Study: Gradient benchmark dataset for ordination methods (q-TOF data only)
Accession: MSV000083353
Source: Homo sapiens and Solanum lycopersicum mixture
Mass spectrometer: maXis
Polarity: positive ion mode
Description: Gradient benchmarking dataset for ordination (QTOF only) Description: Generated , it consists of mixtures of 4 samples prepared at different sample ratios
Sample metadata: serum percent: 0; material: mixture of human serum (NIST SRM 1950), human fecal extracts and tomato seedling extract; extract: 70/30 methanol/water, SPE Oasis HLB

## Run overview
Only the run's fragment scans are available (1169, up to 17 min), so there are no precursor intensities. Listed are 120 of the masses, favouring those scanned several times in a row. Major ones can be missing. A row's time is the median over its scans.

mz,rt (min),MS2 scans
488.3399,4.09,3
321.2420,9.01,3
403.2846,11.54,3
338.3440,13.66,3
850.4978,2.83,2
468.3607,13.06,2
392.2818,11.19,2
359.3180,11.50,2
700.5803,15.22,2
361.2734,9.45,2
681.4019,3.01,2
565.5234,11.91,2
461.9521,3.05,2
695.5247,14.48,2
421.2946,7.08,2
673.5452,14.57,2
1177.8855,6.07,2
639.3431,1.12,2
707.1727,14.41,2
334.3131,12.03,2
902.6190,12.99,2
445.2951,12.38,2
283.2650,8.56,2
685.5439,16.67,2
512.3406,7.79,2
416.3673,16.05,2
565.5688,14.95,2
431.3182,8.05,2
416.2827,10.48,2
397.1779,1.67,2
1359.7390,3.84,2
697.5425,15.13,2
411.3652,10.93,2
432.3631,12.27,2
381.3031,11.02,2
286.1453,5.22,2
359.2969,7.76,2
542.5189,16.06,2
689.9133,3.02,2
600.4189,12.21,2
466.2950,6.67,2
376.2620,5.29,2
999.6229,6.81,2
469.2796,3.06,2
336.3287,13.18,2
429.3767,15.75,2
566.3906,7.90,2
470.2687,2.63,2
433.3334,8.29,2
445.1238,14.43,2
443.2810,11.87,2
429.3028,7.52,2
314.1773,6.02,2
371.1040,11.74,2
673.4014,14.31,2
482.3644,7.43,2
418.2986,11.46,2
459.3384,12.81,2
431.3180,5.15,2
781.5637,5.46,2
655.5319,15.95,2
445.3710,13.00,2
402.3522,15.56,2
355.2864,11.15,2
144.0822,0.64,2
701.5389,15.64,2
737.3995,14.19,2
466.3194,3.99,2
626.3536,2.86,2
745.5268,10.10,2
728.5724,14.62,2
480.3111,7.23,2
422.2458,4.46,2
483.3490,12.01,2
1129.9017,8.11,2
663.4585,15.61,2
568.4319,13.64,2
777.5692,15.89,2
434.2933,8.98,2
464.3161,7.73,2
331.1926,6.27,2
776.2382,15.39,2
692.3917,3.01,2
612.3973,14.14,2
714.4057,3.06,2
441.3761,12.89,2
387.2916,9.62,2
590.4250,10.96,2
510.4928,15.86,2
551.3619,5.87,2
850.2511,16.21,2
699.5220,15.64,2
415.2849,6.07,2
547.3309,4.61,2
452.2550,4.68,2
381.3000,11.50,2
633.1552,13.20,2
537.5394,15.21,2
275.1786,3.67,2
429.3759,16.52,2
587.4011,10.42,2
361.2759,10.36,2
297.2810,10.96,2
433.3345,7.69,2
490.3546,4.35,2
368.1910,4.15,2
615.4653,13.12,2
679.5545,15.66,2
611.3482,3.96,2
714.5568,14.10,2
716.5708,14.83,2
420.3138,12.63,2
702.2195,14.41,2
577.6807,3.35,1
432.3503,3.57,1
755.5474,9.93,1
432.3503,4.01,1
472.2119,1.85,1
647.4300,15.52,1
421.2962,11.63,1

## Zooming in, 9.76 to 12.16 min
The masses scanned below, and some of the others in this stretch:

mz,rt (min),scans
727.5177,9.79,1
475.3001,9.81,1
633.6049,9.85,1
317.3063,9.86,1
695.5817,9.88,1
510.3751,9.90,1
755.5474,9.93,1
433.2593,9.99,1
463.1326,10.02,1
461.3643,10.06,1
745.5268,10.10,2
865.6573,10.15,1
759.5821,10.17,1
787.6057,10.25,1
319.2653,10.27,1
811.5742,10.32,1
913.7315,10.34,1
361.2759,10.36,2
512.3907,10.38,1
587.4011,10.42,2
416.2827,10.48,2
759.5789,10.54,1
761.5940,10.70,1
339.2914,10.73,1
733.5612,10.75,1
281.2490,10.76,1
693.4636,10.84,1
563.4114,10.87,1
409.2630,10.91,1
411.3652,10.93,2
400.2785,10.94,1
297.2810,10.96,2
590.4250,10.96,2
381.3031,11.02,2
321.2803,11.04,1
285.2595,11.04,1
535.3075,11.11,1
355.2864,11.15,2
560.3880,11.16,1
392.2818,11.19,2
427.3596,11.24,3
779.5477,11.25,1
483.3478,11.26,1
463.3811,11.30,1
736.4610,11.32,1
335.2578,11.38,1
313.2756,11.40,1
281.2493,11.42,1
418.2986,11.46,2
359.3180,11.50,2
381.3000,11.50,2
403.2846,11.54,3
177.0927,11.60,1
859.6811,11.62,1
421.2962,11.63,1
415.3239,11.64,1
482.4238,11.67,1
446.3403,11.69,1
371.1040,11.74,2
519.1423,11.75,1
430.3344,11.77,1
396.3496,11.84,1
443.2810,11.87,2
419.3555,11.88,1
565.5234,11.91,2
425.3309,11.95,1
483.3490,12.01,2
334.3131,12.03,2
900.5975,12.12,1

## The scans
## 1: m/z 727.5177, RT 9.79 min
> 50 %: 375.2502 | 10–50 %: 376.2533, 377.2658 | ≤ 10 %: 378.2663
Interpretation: Ion formula probably C42H72NaO8+.
Peak assignments:
- 375.2502 C21H36NaO4+
- 377.2658 C21H38NaO4+

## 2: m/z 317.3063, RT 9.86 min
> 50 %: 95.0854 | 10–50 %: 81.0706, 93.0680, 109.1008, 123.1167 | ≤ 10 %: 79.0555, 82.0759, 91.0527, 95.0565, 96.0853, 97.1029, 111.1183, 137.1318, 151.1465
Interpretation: Ion formula probably C19H41O3+. Another ion of the same compound would help confirm this.
Peak assignments:
- 81.0706 C6H9+
- 95.0854 C7H11+
- 109.1008 C8H13+
- 123.1167 C9H15+
- 137.1318 C10H17+

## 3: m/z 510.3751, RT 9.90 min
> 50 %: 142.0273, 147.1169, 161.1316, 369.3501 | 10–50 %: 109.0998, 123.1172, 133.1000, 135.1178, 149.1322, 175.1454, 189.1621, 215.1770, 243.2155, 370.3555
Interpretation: Likely formula C29H52NO4P ([M+H]+, ion C29H53NO4P+).

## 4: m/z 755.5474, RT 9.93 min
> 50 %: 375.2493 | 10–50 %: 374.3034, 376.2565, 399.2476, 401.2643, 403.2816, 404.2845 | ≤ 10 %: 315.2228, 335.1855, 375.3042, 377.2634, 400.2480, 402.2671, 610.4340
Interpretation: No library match. Candidate ion formulas, none certain: C41H75N2O10+ 0.16.

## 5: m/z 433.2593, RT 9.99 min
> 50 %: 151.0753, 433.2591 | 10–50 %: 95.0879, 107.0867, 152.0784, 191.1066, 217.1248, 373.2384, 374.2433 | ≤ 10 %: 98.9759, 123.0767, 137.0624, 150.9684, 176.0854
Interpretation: Ion formula probably C23H38NaO6+. A better scan would help confirm this.
Peak assignments:
- 151.0753 C9H11O2+
- 191.1066 C12H15O2+
- 373.2384 C23H33O4+
- 433.2591 C23H38NaO6+ (precursor)

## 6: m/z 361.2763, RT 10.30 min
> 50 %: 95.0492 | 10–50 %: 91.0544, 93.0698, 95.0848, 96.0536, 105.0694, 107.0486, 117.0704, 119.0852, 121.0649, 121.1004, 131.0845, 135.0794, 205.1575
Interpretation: Ion formula C23H37O3+; adduct and structure open.
Peak assignments:
- 91.0544 C7H7+
- 93.0698 C7H9+
- 95.0492 C6H7O+
- 95.0848 C7H11+
- 105.0694 C8H9+
- 107.0486 C7H7O+
- 117.0704 C9H9+
- 119.0852 C9H11+
- 121.0649 C8H9O+
- 121.1004 C9H13+

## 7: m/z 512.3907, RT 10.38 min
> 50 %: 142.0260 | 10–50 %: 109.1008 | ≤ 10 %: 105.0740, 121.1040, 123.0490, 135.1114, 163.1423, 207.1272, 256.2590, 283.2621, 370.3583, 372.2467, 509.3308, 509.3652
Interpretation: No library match. No confident formula. By mass alone: 109.1008 C8H13+.

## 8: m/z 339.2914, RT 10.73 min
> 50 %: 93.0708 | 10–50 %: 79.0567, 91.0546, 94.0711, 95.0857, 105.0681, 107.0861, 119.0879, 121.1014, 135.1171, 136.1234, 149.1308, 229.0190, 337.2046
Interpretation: A weak lead: MG 18:1, C21H40O4, [M+H-H2O]+. Another ion of the same compound would help confirm this.
Peak assignments:
- 91.0546 C7H7+
- 93.0708 C7H9+
- 95.0857 C7H11+
- 107.0861 C8H11+
- 121.1014 C9H13+
- 135.1171 C10H15+

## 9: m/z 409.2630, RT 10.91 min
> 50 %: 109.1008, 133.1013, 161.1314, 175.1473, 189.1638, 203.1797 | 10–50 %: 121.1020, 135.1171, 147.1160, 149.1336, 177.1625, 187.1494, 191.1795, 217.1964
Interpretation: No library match. No confident formula. By mass alone: 135.1171 C10H15+, 133.1013 C10H13+, 121.1020 C9H13+, 109.1008 C8H13+.

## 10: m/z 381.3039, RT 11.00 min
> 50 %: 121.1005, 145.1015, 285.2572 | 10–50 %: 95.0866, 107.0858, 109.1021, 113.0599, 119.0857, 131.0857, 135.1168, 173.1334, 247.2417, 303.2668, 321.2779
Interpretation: Ion formula C23H41O4+; adduct and structure open.
Peak assignments:
- 95.0866 C7H11+
- 107.0858 C8H11+
- 109.1021 C8H13+
- 113.0599 C6H9O2+
- 119.0857 C9H11+
- 121.1005 C9H13+
- 131.0857 C10H11+
- 135.1168 C10H15+
- 145.1015 C11H13+
- 173.1334 C13H17+
- 247.2417 C18H31+
- 285.2572 C21H33+
- 321.2779 C21H37O2+ (C2H4O2 lost)

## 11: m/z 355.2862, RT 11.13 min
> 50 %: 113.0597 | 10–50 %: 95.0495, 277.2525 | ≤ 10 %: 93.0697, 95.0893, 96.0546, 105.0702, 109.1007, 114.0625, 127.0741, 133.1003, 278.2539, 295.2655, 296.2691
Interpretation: Likely formula C21H38O4 ([M+H]+, ion C21H39O4+).
Peak assignments:
- 95.0495 C6H7O+
- 113.0597 C6H9O2+
- 277.2525 C19H33O+ (C2H6O3 lost)
Ranked candidates for C21H38O4 [M+H]+:
- Persenone B, CCCCCCCCCCCCCC=CC(=O)CC(O)COC(C)=O 38%
- [(2R,3R,4R)-2-methyl-5-oxo-4-tetradecyloxolan-3-yl] acetate, CCCCCCCCCCCCCCC1C(=O)OC(C)C1OC(C)=O 4%
- 7-(2-hydroxytetradecyl)-2,6-dioxabicyclo[3.3.1]nonan-3-one, CCCCCCCCCCCCC(O)CC1CC2CC(CC(=O)O2)O1 3%
- none of these 55%

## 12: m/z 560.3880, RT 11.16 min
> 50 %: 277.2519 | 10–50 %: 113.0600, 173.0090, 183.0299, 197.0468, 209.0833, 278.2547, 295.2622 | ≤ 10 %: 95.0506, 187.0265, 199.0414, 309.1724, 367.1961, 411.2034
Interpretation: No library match. No confident formula. By mass alone: 173.0090 C6H5O6+, 113.0600 C6H9O2+.

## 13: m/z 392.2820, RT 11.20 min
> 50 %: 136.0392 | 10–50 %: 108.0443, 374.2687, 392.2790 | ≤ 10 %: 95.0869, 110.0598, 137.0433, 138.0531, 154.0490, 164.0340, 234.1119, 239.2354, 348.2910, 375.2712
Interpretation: Ion formula C23H38NO4+; adduct and structure open. Likely class: Benzene and substituted derivatives.
Peak assignments:
- 108.0443 C6H6NO+
- 110.0598 C6H8NO+
- 136.0392 C7H6NO2+
- 374.2687 C23H36NO3+ (H2O lost)
- 392.2790 C23H38NO4+ (precursor)

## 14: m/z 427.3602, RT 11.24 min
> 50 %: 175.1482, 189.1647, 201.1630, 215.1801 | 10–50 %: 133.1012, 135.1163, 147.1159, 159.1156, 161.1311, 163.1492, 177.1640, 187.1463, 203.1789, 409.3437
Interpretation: Ion formula C29H47O2+; adduct and structure open.
Peak assignments:
- 133.1012 C10H13+
- 135.1163 C10H15+
- 163.1492 C12H19+
- 175.1482 C13H19+
- 177.1640 C13H21+
- 189.1647 C14H21+
- 201.1630 C15H21+
- 203.1789 C15H23+
- 215.1801 C16H23+

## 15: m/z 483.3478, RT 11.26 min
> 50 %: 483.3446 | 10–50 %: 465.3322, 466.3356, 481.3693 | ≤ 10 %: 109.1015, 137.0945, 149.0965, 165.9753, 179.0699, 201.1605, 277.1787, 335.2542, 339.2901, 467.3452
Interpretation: Likely formula C29H48O4 ([M+Na]+, ion C29H48NaO4+). Likely class: Prenol lipids. Another ion of the same compound would help confirm this.
Peak assignments:
- 109.1015 C8H13+
- 137.0945 C7H14NaO+
- 149.0965 C10H13O+
- 179.0699 C10H11O3+
- 339.2901 C21H39O3+
- 465.3322 C29H46NaO3+ (H2O lost)
- 483.3446 C29H48NaO4+ (precursor)

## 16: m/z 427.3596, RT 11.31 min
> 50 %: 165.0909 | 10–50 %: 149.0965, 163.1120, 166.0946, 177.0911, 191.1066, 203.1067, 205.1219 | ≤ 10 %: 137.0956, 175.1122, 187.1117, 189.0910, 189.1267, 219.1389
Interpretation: Ion formula C29H47O2+; adduct and structure open. Likely class: Prenol lipids.
Peak assignments:
- 137.0956 C9H13O+
- 149.0965 C10H13O+
- 163.1120 C11H15O+
- 165.0909 C10H13O2+
- 175.1122 C12H15O+
- 177.0911 C11H13O2+
- 189.0910 C12H13O2+
- 191.1066 C12H15O2+
- 203.1067 C13H15O2+
- 205.1219 C13H17O2+
- 219.1389 C14H19O2+
Ranked candidates for C29H46O2 [M+H]+:
- CC(C)=CCCC(C)=CCCC(C)CCCC1(C)CCc2c(C)c(O)c(C)c(C)c2O1 46%
- none of these 54%

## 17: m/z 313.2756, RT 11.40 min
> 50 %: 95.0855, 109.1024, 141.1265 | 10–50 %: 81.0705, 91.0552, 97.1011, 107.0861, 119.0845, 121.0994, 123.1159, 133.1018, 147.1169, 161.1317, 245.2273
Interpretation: Ion formula probably C19H37O3+. Another ion of the same compound would help confirm this.

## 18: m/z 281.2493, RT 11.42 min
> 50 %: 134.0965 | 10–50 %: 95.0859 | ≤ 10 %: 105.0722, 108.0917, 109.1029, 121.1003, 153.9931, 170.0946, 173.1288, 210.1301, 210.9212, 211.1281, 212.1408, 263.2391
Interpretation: Ion formula probably C18H33O2+. Some main peaks are unassigned, so the spectrum may be mixed.

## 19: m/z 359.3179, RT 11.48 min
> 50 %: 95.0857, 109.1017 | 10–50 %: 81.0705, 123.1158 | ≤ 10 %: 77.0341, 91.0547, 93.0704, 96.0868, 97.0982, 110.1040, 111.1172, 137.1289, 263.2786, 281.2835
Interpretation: Likely formula C21H42O4 ([M+H]+, ion C21H43O4+). Likely class: Fatty Acyls.
Peak assignments:
- 81.0705 C6H9+
- 91.0547 C7H7+
- 93.0704 C7H9+
- 95.0857 C7H11+
- 109.1017 C8H13+
- 111.1172 C8H15+
- 281.2835 C19H37O+ (C2H6O3 lost)
Ranked candidates for C21H42O4 [M+H]+:
- CCCCCCCCCCCCCCCC(O)CC(O)COC(C)=O (in silico) 19%
- methyl 3,8-dihydroxyicosanoate, CCCCCCCCCCCCC(O)CCCCC(O)CC(=O)OC 3%
- none of these 78%

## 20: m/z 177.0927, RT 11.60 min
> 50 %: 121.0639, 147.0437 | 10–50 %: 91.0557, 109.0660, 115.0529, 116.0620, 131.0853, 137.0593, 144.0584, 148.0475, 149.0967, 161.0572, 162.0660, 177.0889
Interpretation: Ion formula probably C11H13O2+. Possibly formed in the source.

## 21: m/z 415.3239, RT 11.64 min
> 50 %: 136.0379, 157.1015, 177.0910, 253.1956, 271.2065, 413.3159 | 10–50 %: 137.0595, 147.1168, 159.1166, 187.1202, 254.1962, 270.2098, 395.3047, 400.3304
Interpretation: Likely diosgenin, CC1CCC2(OC1)OC1CC3C4CC=C5CC(O)CCC5(C)C4CCC3(C)C1C2C or a close isomer (C27H42O3, [M+H]+).
Peak assignments:
- 137.0595 C8H9O2+
- 147.1168 C11H15+
- 157.1015 C12H13+
- 159.1166 C12H15+
- 177.0910 C11H13O2+
- 253.1956 C19H25+
- 271.2065 C19H27O+
Ranked candidates for C27H42O3 [M+H]+:
- diosgenin, CC1CCC2(OC1)OC1CC3C4CC=C5CC(O)CCC5(C)C4CCC3(C)C1C2C 24%
- Pseudodiosgenin, CC1=C(CCC(C)CO)OC2CC3C4CC=C5CC(O)CCC5(C)C4CCC3(C)C12 15%
- CC1CCC2(OC1)OC1CC3C4CC(O)C5CC=CCC5(C)C4CCC3(C)C1C2C 8%
- CC1CCC2(OC1)OC1CC3C4CC=C5CC(O)CCC5(C)C4CCC3C1(C)C2C 5%
- none of these 48%

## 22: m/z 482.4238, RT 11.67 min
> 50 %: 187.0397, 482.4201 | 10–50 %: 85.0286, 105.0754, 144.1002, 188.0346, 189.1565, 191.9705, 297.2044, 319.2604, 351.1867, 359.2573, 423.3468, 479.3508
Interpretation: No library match. No confident formula. Losses from the precursor: C3H9N to 423.3468. By mass alone: 85.0286 C4H5O2+.

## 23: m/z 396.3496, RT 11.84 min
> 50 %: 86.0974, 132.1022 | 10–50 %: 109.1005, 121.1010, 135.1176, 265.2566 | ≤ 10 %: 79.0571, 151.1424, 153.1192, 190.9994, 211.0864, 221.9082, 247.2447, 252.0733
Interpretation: Probably FA 18:1 amide of leucine, C24H45NO3, as [M+H]+. A better scan would help confirm this.
Peak assignments:
- 86.0974 C5H12N+
- 109.1005 C8H13+
- 121.1010 C9H13+
- 132.1022 C6H14NO2+
- 135.1176 C10H15+

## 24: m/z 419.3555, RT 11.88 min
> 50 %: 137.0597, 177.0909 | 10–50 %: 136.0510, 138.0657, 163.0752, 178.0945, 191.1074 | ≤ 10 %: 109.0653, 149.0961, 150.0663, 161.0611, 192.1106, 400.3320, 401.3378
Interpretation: Tentatively Cc1cc(O)cc2c1OC(C)(CCCC(C)CCCC(C)CCCC(C)CO)CC2 or a related isomer (C27H46O3, [M+H]+). Likely class: Prenol lipids.
Peak assignments:
- 109.0653 C7H9O+
- 137.0597 C8H9O2+
- 163.0752 C10H11O2+
- 177.0909 C11H13O2+
- 191.1074 C12H15O2+
Ranked candidates for C27H46O3 [M+H]+:
- Cc1cc(O)cc2c1OC(C)(CCCC(C)CCCC(C)CCCC(C)CO)CC2 49%
- none of these 51%

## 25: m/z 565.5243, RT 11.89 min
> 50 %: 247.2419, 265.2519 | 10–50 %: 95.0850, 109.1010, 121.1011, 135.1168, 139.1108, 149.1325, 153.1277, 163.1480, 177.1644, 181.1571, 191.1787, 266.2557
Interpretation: Ion formula C36H69O4+; adduct and structure open. Likely class: Fatty Acyls.
Peak assignments:
- 95.0850 C7H11+
- 109.1010 C8H13+
- 121.1011 C9H13+
- 135.1168 C10H15+
- 149.1325 C11H17+
- 153.1277 C10H17O+
- 163.1480 C12H19+
- 177.1644 C13H21+
- 191.1787 C14H23+
- 247.2419 C18H31+
- 265.2519 C18H33O+

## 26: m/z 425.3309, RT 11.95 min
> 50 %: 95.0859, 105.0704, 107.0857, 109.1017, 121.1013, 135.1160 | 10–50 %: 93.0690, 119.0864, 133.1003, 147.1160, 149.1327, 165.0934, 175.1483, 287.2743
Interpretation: Ion formula probably C25H45O5+. A better scan would help confirm this.
Peak assignments:
- 95.0859 C7H11+
- 105.0704 C8H9+
- 107.0857 C8H11+
- 109.1017 C8H13+
- 119.0864 C9H11+
- 121.1013 C9H13+
- 149.1327 C11H17+
- 175.1483 C13H19+
- 287.2743 C21H35+

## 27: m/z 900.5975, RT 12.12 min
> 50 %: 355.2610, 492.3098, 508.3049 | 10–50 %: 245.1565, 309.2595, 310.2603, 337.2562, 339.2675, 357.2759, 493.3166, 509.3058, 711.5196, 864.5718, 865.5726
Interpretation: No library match. No confident formula. Losses from the precursor: 2 H2O to 864.5718.

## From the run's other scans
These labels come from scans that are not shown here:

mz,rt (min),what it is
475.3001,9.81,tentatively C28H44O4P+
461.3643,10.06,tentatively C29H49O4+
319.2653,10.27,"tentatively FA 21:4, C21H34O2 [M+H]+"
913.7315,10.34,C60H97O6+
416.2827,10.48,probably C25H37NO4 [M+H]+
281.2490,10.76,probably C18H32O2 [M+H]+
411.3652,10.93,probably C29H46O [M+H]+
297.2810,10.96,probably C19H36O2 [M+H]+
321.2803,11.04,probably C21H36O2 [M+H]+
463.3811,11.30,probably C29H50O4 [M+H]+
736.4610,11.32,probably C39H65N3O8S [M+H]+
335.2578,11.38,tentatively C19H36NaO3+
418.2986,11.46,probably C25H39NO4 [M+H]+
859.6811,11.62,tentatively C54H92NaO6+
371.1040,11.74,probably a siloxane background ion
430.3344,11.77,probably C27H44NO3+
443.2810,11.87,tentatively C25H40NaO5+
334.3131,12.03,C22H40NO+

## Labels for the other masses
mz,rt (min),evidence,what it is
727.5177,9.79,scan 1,tentatively C42H72NaO8+
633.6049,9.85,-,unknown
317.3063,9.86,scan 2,tentatively C19H41O3+
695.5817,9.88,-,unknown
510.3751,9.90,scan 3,probably C29H52NO4P [M+H]+
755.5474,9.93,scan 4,unknown
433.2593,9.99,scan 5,tentatively C23H38NaO6+
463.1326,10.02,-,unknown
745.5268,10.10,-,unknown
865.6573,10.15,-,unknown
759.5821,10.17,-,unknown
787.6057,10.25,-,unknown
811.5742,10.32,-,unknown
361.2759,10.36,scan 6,C23H37O3+
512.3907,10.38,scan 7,unknown
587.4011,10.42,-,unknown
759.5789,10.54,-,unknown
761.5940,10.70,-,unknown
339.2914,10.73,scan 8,"tentatively MG 18:1, C21H40O4 [M+H-H2O]+"
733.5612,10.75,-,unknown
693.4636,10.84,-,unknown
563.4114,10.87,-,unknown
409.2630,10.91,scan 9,unknown
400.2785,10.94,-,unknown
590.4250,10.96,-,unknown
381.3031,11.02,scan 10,C23H41O4+
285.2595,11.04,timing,probably [M+H-2H2O]+ of the molecule that gives 321.2803 (C21H36O2)
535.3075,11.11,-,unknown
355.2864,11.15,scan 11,probably C21H38O4 [M+H]+
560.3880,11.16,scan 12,unknown
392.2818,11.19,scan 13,C23H38NO4+
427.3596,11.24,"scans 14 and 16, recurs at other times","C29H47O2+ (perhaps background, or a peak's tail)"
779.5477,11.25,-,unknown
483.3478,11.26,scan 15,probably C29H48O4 [M+Na]+
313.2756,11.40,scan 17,tentatively C19H37O3+
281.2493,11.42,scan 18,tentatively C18H33O2+ (the spectrum may be mixed)
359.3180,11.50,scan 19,probably C21H42O4 [M+H]+
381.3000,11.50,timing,probably [M+Na]+ of the molecule that gives 359.3180 (C21H42O4)
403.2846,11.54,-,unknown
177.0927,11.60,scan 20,tentatively C11H13O2+
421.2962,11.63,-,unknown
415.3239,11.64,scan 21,"likely diosgenin or an isomer, C27H42O3 [M+H]+"
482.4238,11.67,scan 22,unknown
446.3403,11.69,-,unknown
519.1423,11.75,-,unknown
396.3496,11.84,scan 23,"likely FA 18:1 amide of leucine, C24H45NO3 [M+H]+"
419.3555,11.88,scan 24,"tentatively Cc1cc(O)cc2c1OC(C)(CCCC(C)CCCC(C)CCCC(C)CO)CC2 or an isomer, C27H46O3 [M+H]+"
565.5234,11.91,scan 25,C36H69O4+
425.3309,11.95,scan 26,tentatively C25H45O5+
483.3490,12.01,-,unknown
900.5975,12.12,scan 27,unknown

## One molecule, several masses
- At 11.04 min, 2 masses probably come from one molecule, C21H36O2: 321.2803 [M+H]+ and 285.2595 [M+H-2H2O]+.
- At 11.50 min, 2 masses probably come from one molecule, C21H42O4: 359.3180 [M+H]+ and 381.3000 [M+Na]+.